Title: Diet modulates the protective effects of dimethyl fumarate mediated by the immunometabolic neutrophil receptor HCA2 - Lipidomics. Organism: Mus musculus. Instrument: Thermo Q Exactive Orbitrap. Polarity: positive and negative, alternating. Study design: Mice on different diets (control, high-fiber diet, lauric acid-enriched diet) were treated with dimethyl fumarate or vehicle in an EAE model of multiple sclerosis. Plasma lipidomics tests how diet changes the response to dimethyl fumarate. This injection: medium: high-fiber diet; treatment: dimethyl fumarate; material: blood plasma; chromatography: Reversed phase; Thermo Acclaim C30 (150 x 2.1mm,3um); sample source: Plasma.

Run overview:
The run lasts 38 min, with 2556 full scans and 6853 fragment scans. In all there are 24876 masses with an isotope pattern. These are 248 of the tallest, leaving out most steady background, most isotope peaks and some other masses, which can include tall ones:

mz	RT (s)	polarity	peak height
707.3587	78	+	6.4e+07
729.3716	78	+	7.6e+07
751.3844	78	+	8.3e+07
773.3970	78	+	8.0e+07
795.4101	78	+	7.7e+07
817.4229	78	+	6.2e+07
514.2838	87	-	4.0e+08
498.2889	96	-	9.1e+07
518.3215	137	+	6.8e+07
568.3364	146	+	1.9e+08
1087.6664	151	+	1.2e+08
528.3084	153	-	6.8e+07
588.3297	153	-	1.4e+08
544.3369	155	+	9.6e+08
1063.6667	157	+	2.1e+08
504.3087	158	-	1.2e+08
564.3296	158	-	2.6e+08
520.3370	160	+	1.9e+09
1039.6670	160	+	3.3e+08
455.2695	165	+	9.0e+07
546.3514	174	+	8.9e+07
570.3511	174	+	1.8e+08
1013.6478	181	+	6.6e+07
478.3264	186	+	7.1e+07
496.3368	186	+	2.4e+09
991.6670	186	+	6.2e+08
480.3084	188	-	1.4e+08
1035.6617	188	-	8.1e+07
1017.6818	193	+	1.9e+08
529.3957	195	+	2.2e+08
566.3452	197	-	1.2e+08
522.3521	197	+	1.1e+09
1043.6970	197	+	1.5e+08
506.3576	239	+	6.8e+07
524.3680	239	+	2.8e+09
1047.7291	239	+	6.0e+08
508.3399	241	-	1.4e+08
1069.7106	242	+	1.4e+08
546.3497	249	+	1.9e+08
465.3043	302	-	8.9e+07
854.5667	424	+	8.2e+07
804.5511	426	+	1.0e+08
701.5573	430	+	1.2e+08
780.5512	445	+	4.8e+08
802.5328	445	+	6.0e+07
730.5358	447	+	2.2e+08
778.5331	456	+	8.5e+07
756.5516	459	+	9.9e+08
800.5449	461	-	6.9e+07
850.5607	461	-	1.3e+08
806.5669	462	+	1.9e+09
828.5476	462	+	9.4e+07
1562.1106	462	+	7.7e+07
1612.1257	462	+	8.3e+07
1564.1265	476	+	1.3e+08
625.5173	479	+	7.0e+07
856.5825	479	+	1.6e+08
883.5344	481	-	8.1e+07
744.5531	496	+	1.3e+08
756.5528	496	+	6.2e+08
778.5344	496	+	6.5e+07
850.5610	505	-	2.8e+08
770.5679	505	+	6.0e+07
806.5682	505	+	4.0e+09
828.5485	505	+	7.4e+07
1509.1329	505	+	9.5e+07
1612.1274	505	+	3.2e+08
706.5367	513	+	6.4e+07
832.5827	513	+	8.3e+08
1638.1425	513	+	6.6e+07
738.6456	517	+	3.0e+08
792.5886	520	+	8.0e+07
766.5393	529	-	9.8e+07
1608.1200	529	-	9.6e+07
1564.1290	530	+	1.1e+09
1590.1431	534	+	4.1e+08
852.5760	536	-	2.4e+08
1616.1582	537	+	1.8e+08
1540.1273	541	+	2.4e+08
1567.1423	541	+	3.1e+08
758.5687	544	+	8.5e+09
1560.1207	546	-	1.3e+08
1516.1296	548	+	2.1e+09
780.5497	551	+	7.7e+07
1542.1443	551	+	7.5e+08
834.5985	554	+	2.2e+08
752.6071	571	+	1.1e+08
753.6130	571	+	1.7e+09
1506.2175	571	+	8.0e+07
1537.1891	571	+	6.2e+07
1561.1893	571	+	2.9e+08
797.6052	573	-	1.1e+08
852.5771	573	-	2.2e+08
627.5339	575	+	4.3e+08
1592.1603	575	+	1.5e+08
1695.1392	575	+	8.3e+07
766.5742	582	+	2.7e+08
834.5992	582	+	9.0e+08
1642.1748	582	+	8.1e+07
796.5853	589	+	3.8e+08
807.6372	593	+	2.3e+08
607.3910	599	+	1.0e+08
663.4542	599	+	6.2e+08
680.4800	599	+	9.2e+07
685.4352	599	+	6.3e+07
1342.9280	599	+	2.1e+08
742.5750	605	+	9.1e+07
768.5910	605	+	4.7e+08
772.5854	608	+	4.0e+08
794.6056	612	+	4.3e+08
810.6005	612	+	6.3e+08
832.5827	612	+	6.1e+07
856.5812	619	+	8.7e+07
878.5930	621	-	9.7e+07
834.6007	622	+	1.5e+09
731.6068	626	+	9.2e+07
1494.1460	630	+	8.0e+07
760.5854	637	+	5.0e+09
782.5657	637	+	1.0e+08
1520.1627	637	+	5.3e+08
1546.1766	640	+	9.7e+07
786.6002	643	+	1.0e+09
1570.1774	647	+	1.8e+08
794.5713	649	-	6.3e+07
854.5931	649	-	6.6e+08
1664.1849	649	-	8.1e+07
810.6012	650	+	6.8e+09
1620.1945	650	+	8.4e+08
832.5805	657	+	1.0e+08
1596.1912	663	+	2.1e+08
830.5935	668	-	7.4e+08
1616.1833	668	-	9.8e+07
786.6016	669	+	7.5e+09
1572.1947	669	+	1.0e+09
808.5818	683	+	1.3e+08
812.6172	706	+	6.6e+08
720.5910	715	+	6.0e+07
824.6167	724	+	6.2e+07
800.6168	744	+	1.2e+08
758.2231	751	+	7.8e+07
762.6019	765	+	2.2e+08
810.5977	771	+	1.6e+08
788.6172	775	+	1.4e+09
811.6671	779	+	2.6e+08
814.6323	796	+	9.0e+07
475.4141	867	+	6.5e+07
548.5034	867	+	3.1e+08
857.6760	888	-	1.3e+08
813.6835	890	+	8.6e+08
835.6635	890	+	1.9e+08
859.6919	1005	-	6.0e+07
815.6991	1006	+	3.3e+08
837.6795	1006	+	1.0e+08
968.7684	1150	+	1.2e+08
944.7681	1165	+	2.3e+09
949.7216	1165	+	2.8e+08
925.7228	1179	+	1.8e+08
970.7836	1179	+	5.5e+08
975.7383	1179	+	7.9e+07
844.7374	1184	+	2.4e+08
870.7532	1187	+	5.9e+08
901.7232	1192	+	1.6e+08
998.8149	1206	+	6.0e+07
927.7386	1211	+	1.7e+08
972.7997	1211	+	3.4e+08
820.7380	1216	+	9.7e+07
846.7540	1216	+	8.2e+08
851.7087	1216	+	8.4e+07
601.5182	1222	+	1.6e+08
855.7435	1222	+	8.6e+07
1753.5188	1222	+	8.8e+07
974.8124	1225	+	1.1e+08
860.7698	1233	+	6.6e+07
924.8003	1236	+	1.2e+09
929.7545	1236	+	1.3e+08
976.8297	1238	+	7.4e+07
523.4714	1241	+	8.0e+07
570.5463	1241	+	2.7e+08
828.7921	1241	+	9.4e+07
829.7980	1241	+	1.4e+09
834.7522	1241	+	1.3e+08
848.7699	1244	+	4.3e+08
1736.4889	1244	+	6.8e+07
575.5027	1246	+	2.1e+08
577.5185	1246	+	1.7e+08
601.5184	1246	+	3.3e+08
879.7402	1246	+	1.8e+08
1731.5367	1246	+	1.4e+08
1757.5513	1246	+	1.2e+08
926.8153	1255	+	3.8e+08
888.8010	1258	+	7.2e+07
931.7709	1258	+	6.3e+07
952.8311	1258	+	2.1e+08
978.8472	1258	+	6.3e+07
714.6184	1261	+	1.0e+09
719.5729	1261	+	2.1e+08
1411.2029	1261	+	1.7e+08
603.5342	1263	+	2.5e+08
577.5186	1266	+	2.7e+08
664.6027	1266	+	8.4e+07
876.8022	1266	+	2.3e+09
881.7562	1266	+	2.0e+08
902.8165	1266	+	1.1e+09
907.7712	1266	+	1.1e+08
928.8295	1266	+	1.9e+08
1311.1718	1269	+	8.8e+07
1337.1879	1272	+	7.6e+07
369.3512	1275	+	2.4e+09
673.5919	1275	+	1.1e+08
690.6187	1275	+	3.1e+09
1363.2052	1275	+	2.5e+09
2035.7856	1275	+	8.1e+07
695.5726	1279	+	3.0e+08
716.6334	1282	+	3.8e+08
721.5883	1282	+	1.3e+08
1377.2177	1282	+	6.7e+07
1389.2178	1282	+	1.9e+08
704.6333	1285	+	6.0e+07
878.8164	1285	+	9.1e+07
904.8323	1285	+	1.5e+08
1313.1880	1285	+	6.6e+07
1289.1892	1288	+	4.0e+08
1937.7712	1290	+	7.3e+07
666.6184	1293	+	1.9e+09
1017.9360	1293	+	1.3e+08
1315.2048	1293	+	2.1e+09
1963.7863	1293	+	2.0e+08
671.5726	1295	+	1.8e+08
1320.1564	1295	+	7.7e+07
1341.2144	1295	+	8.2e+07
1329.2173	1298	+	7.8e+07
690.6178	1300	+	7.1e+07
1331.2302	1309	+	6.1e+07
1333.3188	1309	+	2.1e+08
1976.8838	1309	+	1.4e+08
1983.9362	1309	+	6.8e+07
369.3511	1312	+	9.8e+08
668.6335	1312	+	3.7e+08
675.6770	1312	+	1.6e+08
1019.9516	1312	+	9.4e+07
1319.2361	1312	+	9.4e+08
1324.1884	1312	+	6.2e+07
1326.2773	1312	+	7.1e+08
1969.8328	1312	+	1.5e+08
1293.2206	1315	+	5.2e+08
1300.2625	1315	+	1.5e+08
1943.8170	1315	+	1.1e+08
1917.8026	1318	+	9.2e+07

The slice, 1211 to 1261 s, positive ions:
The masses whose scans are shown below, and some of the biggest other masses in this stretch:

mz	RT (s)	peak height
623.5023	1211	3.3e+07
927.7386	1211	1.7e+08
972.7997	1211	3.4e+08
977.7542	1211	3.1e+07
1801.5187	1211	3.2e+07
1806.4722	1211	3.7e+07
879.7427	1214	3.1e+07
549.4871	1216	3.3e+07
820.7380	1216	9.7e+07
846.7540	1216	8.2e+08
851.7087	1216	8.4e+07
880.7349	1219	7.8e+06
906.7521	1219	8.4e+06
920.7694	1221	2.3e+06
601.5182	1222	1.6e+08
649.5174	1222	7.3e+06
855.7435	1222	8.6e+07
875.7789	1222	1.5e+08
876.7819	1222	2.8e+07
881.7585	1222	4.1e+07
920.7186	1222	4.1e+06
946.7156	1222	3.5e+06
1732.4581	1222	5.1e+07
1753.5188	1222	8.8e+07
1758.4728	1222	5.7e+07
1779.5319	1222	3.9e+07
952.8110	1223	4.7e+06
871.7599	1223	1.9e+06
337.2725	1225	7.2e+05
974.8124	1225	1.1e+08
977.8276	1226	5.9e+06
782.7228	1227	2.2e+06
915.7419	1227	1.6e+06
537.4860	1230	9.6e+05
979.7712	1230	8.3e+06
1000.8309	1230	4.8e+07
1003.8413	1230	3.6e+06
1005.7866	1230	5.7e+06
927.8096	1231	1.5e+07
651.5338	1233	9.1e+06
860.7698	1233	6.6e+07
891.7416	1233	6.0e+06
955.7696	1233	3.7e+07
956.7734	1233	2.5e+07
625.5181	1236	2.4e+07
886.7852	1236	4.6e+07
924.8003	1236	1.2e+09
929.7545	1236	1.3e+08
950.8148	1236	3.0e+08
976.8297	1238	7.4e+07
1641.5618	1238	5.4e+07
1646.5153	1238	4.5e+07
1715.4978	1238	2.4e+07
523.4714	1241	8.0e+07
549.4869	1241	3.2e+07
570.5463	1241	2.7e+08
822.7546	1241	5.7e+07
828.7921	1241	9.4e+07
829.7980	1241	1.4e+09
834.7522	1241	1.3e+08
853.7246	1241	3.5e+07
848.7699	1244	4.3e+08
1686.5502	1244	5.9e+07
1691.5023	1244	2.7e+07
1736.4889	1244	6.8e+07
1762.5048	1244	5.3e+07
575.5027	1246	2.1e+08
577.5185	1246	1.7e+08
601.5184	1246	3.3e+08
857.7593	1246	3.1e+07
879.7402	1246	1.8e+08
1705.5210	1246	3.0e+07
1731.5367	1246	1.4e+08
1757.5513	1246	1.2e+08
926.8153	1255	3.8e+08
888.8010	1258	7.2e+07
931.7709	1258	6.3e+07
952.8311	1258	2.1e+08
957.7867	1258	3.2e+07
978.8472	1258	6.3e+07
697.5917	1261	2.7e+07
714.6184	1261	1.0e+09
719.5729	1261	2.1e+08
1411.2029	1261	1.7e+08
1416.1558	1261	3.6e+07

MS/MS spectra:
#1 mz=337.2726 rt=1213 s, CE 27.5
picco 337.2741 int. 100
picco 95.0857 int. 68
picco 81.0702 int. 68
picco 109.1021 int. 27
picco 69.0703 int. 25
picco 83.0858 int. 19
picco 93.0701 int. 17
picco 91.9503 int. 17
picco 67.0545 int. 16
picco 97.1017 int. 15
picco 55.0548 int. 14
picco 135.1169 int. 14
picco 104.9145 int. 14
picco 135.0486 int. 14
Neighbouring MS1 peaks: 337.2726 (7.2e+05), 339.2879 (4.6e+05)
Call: Fragment formulas: 109.1021 C8H13+, 95.0857 C7H11+, 93.0701 C7H9+, 83.0858 C6H11+, 81.0702 C6H9+, 69.0703 C5H9+. A weak lead: MG 18:2, C21H38O4, [M+H-H2O]+. Estimated probability 0.69.

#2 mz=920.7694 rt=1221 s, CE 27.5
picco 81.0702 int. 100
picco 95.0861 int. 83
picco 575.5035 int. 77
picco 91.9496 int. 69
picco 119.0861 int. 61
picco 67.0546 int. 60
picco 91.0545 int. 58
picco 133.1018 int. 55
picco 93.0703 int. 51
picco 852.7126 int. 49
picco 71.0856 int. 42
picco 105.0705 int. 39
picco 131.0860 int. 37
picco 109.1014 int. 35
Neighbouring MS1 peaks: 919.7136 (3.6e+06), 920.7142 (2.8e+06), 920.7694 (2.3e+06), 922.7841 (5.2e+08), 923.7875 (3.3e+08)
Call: Fragments: 575.5035 C37H67O4+, 95.0861 C7H11+, 81.0702 C6H9+. The ion is C59H102NO6+. Estimated probability 0.99. Likely class: Glycerolipids.

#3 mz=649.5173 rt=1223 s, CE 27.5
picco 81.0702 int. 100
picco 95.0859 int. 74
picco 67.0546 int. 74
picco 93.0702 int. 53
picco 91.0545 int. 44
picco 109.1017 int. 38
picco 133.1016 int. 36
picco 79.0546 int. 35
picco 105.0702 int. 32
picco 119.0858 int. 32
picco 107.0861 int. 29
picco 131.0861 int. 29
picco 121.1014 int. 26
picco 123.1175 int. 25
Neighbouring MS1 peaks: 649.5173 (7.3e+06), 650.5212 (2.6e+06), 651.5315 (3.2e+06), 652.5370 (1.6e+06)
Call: Assigned product ions: 95.0859 C7H11+, 93.0702 C7H9+, 81.0702 C6H9+, 67.0546 C5H7+. The ion is C43H69O4+. Estimated probability 0.96. Likely class: Glycerolipids.

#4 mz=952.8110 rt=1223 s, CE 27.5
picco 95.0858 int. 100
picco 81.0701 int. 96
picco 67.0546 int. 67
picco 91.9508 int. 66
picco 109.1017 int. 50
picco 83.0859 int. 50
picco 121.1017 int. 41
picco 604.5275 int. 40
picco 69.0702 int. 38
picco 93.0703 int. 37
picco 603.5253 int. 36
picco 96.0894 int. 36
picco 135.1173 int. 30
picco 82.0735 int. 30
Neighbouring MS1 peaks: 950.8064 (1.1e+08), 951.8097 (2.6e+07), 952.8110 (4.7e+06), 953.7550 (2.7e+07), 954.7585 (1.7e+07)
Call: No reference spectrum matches. No confident formula. Fragments with one fitting formula: 109.1017 C8H13+, 95.0858 C7H11+, 83.0859 C6H11+, 81.0701 C6H9+, 67.0546 C5H7+.

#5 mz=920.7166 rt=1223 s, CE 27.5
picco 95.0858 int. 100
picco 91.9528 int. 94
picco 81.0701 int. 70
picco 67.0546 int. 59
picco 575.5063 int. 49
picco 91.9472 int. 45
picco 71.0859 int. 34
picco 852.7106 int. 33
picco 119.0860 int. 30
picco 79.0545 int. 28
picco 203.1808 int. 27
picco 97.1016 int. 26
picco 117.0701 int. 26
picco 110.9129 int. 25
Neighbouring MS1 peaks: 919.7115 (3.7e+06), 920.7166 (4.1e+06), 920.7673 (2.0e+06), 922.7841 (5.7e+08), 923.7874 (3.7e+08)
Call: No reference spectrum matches. No confident formula. Fragments with one fitting formula: 119.0860 C9H11+, 95.0858 C7H11+, 81.0701 C6H9+, 71.0859 C5H11+, 67.0546 C5H7+.

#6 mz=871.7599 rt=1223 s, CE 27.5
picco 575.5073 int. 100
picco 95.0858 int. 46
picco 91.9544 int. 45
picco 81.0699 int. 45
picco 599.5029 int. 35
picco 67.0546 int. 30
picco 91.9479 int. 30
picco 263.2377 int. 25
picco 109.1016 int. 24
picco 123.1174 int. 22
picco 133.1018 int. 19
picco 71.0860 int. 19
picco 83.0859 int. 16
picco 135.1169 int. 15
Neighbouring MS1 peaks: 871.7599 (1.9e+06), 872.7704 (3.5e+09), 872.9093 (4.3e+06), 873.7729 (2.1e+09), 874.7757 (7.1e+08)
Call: Best ion formula, uncertain: C55H100NO6+.

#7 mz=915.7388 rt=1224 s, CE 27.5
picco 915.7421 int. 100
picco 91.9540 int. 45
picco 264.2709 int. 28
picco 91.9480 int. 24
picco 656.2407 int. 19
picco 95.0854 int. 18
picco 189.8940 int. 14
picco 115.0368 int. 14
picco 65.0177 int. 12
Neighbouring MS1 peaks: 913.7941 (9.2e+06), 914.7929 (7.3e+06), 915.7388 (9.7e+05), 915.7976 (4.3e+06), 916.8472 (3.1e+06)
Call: The ion is C58H100NaO6+. This ion alone may not settle the call. Much of the strong signal is not assigned to this ion. The spectrum may be mixed.

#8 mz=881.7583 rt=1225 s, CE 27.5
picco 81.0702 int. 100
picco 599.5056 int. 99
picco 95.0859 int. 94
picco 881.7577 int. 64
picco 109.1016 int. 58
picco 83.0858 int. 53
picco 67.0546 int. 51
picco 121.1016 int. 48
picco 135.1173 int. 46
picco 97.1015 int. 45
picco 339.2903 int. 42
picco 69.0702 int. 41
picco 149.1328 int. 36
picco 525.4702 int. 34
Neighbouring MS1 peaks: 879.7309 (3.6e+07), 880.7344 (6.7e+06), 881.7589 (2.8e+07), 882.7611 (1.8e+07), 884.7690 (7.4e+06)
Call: Best ion formula, uncertain: C57H101O6+.

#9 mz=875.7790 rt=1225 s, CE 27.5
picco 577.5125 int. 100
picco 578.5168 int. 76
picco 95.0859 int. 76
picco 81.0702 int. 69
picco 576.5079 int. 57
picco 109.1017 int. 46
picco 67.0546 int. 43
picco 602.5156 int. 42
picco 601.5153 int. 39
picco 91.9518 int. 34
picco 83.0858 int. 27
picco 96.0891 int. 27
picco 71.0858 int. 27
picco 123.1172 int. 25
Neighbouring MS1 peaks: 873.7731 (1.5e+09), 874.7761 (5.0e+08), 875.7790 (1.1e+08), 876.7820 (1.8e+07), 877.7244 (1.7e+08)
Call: Best ion formula, uncertain: C54H103N2O6+. This ion alone may not settle the call. Estimated probability 0.78.

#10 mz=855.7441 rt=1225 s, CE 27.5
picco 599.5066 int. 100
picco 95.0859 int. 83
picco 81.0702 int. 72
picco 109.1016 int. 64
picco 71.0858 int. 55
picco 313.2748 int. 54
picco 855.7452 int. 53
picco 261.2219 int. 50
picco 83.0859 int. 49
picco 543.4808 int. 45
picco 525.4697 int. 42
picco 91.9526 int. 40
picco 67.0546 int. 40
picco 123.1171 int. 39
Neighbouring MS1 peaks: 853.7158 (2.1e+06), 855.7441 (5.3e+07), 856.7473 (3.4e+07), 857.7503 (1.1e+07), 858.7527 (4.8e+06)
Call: Fragment formulas: 599.5066 C39H67O4+, 109.1016 C8H13+, 95.0859 C7H11+, 81.0702 C6H9+. Best ion formula, uncertain: C55H99O6+. Estimated probability 0.58.

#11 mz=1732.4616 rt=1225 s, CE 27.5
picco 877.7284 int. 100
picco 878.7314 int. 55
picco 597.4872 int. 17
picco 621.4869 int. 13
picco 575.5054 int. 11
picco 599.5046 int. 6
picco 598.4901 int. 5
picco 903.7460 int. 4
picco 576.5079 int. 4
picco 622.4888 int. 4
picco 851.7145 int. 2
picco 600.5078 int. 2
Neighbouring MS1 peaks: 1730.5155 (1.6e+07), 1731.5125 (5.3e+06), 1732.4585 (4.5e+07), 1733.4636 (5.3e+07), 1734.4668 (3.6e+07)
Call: The ion is C110H196NaO12+. This ion alone may not settle the call. Much of the strong signal is not assigned to this ion.

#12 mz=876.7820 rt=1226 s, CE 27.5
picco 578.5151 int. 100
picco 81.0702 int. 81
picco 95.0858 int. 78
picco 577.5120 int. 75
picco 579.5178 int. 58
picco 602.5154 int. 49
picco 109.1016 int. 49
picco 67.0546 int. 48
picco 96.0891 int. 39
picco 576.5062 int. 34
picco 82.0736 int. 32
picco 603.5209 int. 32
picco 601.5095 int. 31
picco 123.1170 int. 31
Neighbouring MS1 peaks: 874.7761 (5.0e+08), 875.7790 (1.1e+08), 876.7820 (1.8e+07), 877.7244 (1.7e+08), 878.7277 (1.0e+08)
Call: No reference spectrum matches. No confident formula. Fragments with one fitting formula: 123.1170 C9H15+, 109.1016 C8H13+, 95.0858 C7H11+, 81.0702 C6H9+, 67.0546 C5H7+.

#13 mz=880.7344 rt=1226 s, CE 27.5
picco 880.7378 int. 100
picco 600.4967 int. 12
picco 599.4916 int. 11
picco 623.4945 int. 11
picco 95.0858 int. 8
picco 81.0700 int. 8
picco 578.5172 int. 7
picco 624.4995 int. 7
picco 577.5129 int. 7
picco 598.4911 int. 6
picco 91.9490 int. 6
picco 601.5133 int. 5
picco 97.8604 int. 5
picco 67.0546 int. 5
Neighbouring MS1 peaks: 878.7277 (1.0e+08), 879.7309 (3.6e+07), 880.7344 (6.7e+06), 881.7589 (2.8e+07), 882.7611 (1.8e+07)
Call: Best ion formula, uncertain: C56H98NO6+. A better scan would help confirm this. Estimated probability 0.76.

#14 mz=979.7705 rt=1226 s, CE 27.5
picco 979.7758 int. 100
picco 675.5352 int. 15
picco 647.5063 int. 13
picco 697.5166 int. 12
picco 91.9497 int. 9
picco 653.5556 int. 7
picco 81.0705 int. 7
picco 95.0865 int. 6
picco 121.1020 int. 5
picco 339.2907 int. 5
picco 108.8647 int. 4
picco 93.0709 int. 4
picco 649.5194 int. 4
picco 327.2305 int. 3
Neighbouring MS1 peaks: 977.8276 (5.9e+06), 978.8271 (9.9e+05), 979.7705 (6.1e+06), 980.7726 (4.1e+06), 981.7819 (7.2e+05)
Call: Peaks explained: 653.5556 C43H73O4+, 121.1020 C9H13+, 95.0865 C7H11+, 93.0709 C7H9+, 81.0705 C6H9+. Best ion formula, uncertain: C63H104NaO6+.

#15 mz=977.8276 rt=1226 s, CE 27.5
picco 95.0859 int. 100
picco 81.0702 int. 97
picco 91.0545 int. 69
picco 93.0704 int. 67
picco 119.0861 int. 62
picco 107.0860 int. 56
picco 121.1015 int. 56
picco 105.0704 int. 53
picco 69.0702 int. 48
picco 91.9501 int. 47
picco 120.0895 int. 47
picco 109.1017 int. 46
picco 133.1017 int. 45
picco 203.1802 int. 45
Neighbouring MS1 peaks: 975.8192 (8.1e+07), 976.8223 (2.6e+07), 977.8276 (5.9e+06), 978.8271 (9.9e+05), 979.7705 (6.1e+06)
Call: Best ion formula, uncertain: C62H109N2O6+. This ion alone may not settle the call. Estimated probability 0.80.

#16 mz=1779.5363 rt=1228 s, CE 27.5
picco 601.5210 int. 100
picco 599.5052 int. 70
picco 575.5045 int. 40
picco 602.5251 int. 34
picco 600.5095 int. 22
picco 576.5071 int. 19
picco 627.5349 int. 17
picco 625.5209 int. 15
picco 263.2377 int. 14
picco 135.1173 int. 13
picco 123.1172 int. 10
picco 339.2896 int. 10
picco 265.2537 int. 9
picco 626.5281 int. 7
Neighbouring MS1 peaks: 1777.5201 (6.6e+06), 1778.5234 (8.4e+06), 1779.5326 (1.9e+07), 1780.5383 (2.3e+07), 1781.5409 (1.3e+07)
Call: The ion is C114H204NO12+. This ion alone may not settle the call. Much of the strong signal is not assigned to this ion.

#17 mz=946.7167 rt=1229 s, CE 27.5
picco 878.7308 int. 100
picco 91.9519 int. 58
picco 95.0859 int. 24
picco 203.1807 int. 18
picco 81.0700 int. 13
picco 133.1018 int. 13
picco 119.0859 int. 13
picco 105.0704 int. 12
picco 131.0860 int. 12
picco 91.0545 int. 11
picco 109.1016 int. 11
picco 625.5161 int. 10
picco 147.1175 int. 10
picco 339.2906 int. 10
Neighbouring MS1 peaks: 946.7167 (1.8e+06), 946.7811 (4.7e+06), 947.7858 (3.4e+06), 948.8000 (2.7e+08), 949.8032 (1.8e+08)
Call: Best ion formula, uncertain: C52H100NO13+. A better scan would help confirm this. Estimated probability 0.72. The spectrum may be mixed.

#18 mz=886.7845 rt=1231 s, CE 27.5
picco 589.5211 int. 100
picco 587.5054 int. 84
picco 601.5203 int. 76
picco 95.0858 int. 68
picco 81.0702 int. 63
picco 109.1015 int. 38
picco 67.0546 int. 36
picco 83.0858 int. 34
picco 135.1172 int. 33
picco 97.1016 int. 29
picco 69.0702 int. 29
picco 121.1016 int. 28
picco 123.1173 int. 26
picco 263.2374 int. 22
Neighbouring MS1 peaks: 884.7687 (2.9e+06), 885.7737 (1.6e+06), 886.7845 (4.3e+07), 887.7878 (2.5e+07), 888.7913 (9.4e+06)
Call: Fragments: 601.5203 C39H69O4+, 589.5211 C38H69O4+, 587.5054 C38H67O4+. Lipid: TG 53:4 (C56H100O6, [M+NH4]+). Sum composition; the individual chains are not resolved.

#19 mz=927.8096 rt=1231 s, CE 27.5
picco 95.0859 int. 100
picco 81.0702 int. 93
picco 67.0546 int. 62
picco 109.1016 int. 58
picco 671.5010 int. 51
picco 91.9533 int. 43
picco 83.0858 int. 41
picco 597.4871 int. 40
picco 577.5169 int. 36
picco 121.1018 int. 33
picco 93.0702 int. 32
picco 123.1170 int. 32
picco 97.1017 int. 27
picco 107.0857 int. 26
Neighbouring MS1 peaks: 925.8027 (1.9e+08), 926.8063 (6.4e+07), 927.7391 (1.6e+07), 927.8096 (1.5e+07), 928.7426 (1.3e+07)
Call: The ion is C58H107N2O6+. This ion alone may not settle the call. Estimated probability 0.98.

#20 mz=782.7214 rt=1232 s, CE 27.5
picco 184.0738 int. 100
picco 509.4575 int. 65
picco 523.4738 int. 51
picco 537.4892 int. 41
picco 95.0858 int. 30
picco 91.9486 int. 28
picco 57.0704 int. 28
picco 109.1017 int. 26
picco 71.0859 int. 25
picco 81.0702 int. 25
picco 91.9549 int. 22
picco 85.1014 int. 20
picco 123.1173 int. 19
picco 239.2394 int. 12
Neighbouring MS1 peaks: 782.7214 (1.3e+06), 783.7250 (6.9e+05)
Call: Lipid: TG 45:0 (C48H92O6, [M+NH4]+).

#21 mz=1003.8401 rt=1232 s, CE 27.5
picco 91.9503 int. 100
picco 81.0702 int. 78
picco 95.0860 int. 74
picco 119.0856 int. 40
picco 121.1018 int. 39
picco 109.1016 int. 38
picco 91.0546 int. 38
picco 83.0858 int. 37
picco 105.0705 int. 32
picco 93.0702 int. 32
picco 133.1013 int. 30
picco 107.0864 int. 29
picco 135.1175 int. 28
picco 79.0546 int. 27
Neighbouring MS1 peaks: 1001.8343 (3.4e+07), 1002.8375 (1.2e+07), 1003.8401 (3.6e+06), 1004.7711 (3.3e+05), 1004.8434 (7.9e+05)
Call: Best ion formula, uncertain: C64H111N2O6+. This ion alone may not settle the call. Estimated probability 0.70.

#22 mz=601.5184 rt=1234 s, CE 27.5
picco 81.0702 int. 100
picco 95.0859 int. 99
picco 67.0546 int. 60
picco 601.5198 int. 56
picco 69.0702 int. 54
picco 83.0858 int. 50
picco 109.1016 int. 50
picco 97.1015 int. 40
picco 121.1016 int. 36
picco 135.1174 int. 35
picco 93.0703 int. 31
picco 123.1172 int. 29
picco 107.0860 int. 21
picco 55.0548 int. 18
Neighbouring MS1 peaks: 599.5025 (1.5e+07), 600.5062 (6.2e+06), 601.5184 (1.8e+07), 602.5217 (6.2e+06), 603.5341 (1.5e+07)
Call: Fragments: 95.0859 C7H11+, 81.0702 C6H9+. Ion C39H69O4+, likely [M+H-H2O]+ of C39H70O5; structure open. Estimated probability 0.90. Likely class: Glycerolipids.

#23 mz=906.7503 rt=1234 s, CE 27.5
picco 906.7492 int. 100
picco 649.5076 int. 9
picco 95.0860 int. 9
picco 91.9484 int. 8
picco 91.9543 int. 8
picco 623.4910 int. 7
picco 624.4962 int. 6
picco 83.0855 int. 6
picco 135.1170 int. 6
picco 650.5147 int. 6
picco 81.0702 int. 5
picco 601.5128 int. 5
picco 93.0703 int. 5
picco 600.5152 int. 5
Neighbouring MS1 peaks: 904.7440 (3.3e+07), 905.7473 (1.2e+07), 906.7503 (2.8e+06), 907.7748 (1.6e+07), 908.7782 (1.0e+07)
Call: Best ion formula, uncertain: C58H100NO6+. Estimated probability 0.73. Likely class: Glycerolipids.

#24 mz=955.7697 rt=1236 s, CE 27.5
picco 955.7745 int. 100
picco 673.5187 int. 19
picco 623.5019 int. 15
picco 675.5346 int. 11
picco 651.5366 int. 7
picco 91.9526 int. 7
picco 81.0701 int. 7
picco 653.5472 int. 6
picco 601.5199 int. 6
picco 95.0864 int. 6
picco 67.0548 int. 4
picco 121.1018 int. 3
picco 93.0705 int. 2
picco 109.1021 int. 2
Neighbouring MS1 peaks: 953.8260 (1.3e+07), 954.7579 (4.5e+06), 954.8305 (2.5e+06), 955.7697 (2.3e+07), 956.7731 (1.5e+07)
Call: Fragment formulas: 95.0864 C7H11+, 81.0701 C6H9+. Ion C61H104NaO6+, likely [M+Na]+ of C61H104O6; structure open. Estimated probability 0.90. Likely class: Glycerolipids.

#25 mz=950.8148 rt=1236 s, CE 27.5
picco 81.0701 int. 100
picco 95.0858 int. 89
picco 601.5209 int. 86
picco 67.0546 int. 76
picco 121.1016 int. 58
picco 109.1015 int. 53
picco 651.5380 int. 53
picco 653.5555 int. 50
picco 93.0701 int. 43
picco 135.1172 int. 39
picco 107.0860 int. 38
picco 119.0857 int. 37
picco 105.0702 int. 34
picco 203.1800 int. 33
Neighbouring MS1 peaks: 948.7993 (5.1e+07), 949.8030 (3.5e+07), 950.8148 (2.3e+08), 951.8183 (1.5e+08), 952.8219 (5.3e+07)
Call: Elutes with scan 24, and the two masses fit one molecule, C61H104O6, as [M+Na]+ there and [M+NH4]+ here. Assigned product ions: 601.5209 C39H69O4+, 121.1016 C9H13+, 109.1015 C8H13+, 95.0858 C7H11+, 81.0701 C6H9+, 67.0546 C5H7+. [M+NH4]+ of TG 58:7, C61H104O6 (rule-based lipid annotation). Only the total of carbons and double bonds is known.

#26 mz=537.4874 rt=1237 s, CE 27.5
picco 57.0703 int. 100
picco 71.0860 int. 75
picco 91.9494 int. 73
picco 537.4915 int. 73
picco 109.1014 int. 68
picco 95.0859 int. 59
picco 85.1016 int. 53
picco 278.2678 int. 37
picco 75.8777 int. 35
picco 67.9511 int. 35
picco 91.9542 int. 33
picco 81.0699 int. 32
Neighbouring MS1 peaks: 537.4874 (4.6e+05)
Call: Best ion formula, uncertain: C34H65O4+.

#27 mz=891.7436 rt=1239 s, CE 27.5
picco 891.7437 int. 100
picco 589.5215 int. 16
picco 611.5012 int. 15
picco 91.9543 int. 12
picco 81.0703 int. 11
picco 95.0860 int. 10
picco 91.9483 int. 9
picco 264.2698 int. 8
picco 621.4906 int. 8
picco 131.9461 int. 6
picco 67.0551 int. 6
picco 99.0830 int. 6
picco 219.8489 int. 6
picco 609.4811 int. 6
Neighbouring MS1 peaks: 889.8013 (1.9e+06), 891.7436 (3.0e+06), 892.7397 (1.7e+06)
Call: Appears at about the same time as scan 18, and together they fit one molecule, C56H100O6, as [M+NH4]+ there and [M+Na]+ here. So this ion is probably C56H100NaO6+.

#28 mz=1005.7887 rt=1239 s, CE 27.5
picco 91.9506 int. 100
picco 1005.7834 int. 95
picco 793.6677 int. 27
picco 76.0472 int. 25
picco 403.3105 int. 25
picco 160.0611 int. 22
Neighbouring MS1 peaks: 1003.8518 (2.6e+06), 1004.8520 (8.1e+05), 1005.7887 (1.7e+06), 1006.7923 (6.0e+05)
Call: Best ion formula, uncertain: C65H106NaO6+. This ion alone may not settle the call. Much of the strong signal is not assigned to this ion.

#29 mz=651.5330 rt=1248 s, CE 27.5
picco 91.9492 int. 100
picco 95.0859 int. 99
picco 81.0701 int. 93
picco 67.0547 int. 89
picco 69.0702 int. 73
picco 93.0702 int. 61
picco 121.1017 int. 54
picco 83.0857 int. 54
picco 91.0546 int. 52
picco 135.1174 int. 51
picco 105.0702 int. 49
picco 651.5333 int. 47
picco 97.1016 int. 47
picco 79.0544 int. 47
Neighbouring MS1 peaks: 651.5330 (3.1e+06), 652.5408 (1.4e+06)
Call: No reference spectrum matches. No confident formula. Fragments with one fitting formula: 95.0859 C7H11+, 93.0702 C7H9+, 81.0701 C6H9+, 69.0702 C5H9+, 67.0547 C5H7+.

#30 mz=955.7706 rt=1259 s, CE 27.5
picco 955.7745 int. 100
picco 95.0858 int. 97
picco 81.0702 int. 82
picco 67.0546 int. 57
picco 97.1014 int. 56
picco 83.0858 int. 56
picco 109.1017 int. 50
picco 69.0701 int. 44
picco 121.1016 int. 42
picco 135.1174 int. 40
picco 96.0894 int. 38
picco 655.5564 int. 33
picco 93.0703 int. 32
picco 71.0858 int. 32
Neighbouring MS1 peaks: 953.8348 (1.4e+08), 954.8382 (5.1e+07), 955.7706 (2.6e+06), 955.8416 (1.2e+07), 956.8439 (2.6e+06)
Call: This mass peaks at the same time as that of scan 25, and together they fit one molecule, C61H104O6, as [M+NH4]+ there and [M+Na]+ here. The ion is then C61H104NaO6+.

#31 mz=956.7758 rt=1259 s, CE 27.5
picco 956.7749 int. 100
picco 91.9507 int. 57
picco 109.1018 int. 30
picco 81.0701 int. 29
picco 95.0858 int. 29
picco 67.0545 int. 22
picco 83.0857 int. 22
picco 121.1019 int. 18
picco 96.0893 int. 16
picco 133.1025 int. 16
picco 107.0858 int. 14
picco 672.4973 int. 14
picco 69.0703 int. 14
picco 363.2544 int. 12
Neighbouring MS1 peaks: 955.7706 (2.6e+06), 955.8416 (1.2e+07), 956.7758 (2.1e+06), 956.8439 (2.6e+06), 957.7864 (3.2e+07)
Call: The ion is C61H104NaO6+. Estimated probability 0.92. Likely class: Glycerolipids. The selected precursor is its M+1 isotope peak. The spectrum may be mixed.

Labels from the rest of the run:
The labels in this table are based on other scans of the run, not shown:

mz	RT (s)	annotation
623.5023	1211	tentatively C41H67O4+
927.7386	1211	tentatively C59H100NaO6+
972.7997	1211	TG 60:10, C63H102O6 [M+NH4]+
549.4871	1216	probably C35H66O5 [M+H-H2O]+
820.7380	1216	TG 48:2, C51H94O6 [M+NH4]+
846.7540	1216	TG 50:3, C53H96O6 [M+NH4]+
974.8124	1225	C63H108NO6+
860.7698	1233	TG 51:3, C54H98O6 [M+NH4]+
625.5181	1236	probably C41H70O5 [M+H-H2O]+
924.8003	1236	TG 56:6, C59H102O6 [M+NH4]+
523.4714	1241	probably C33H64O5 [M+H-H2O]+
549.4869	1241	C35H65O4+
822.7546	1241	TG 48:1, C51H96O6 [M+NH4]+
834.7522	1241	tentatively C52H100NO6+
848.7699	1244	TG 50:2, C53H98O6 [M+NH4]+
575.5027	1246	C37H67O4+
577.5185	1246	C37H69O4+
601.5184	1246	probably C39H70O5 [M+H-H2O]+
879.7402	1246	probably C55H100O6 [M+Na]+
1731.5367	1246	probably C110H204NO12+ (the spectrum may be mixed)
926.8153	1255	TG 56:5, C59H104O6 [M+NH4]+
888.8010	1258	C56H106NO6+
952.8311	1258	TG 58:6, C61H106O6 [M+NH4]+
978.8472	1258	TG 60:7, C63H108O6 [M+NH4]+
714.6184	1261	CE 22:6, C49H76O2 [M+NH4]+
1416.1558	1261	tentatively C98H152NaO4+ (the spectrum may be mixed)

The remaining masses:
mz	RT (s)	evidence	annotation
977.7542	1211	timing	probably [M+Na]+ of the molecule that gives 972.7997 (TG 60:10)
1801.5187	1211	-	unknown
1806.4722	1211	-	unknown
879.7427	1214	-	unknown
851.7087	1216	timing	probably [M+Na]+ of the molecule that gives 846.7540 (TG 50:3)
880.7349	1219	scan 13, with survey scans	probably an isotope peak of 877.7243, and not the ion that its scan alone suggests
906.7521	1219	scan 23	tentatively C58H100NO6+
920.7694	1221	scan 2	C59H102NO6+
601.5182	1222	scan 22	probably C39H70O5 [M+H-H2O]+
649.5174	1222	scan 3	C43H69O4+
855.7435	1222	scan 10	tentatively C55H99O6+
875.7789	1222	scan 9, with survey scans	probably an isotope peak of 872.7703, and not the ion that its scan alone suggests
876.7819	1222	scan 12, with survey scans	probably an isotope peak of 872.7703
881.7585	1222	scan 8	tentatively C57H101O6+
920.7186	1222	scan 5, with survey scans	probably an isotope peak of 919.7136
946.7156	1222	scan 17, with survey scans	probably an isotope peak of 945.7140, and not the ion that its scan alone suggests
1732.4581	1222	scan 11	probably C110H196NaO12+ (the spectrum may be mixed)
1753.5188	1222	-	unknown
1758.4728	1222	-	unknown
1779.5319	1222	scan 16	probably C114H204NO12+ (the spectrum may be mixed)
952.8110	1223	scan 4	unknown
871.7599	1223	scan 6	perhaps an isotope peak of C55H100NO6+
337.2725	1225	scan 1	tentatively MG 18:2, C21H38O4 [M+H-H2O]+
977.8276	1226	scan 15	tentatively C62H109N2O6+
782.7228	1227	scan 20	TG 45:0, C48H92O6 [M+NH4]+
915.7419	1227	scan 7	probably C58H100NaO6+ (the spectrum may be mixed)
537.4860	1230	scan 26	tentatively C34H65O4+
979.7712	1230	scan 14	tentatively C63H104NaO6+
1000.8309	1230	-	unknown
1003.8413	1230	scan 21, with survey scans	probably an isotope peak of 1000.8309, and not the ion that its scan alone suggests
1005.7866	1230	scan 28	tentatively C65H106NaO6+ (the spectrum may be mixed)
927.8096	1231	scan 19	probably C58H107N2O6+
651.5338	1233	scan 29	unknown
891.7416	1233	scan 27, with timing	probably [M+Na]+ of the molecule that gives 886.7852 (TG 53:4)
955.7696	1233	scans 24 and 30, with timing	probably [M+Na]+ of the molecule that gives 950.8148 (TG 58:7)
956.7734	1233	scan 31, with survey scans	probably an isotope peak of 955.7696
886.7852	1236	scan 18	TG 53:4, C56H100O6 [M+NH4]+
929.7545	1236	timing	probably [M+Na]+ of the molecule that gives 924.8003 (TG 56:6)
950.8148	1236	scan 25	TG 58:7, C61H104O6 [M+NH4]+
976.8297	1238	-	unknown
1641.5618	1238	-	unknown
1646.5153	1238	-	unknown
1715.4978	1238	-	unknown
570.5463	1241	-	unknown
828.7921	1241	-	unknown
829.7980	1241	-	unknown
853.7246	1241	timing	probably [M+Na]+ of the molecule that gives 848.7699 (TG 50:2)
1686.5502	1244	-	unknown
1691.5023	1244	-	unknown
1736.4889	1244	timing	probably [2M+Na]+ of the molecule that gives 879.7402 (C55H100O6)
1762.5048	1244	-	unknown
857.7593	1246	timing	probably [M+H]+ of the molecule that gives 879.7402 (C55H100O6)
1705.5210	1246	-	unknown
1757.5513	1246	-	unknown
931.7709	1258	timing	probably [M+Na]+ of the molecule that gives 926.8153 (TG 56:5)
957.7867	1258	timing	probably [M+Na]+ of the molecule that gives 952.8311 (TG 58:6)
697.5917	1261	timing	probably [M+H]+ of the molecule that gives 714.6184 (CE 22:6)
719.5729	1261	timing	probably [M+Na]+ of the molecule that gives 714.6184 (CE 22:6)
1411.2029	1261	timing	probably [2M+NH4]+ of the molecule that gives 714.6184 (CE 22:6)

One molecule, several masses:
- At 1211 s, 2 masses probably come from one molecule, TG 60:10 (C63H102O6): 972.7997 [M+NH4]+ and 977.7542 [M+Na]+.
- At 1216 s, 2 masses probably come from one molecule, TG 50:3 (C53H96O6): 846.7540 [M+NH4]+ and 851.7087 [M+Na]+.
- At 1236 s, 2 masses probably come from one molecule, TG 58:7 (C61H104O6): 950.8148 [M+NH4]+ and 955.7696 [M+Na]+.
- At 1236 s, 2 masses probably come from one molecule, TG 53:4 (C56H100O6): 886.7852 [M+NH4]+ and 891.7416 [M+Na]+.
- At 1236 s, 2 masses probably come from one molecule, TG 56:6 (C59H102O6): 924.8003 [M+NH4]+ and 929.7545 [M+Na]+.
- At 1244 s, 2 masses probably come from one molecule, TG 50:2 (C53H98O6): 848.7699 [M+NH4]+ and 853.7246 [M+Na]+.
- At 1246 s, 3 masses probably come from one molecule, C55H100O6: 879.7402 [M+Na]+, 857.7593 [M+H]+ and 1736.4889 [2M+Na]+.
- At 1255 s, 2 masses probably come from one molecule, TG 56:5 (C59H104O6): 926.8153 [M+NH4]+ and 931.7709 [M+Na]+.
- At 1258 s, 2 masses probably come from one molecule, TG 58:6 (C61H106O6): 952.8311 [M+NH4]+ and 957.7867 [M+Na]+.
- At 1261 s, 4 masses probably come from one molecule, CE 22:6 (C49H76O2): 714.6184 [M+NH4]+, 697.5917 [M+H]+, 719.5729 [M+Na]+ and 1411.2029 [2M+NH4]+.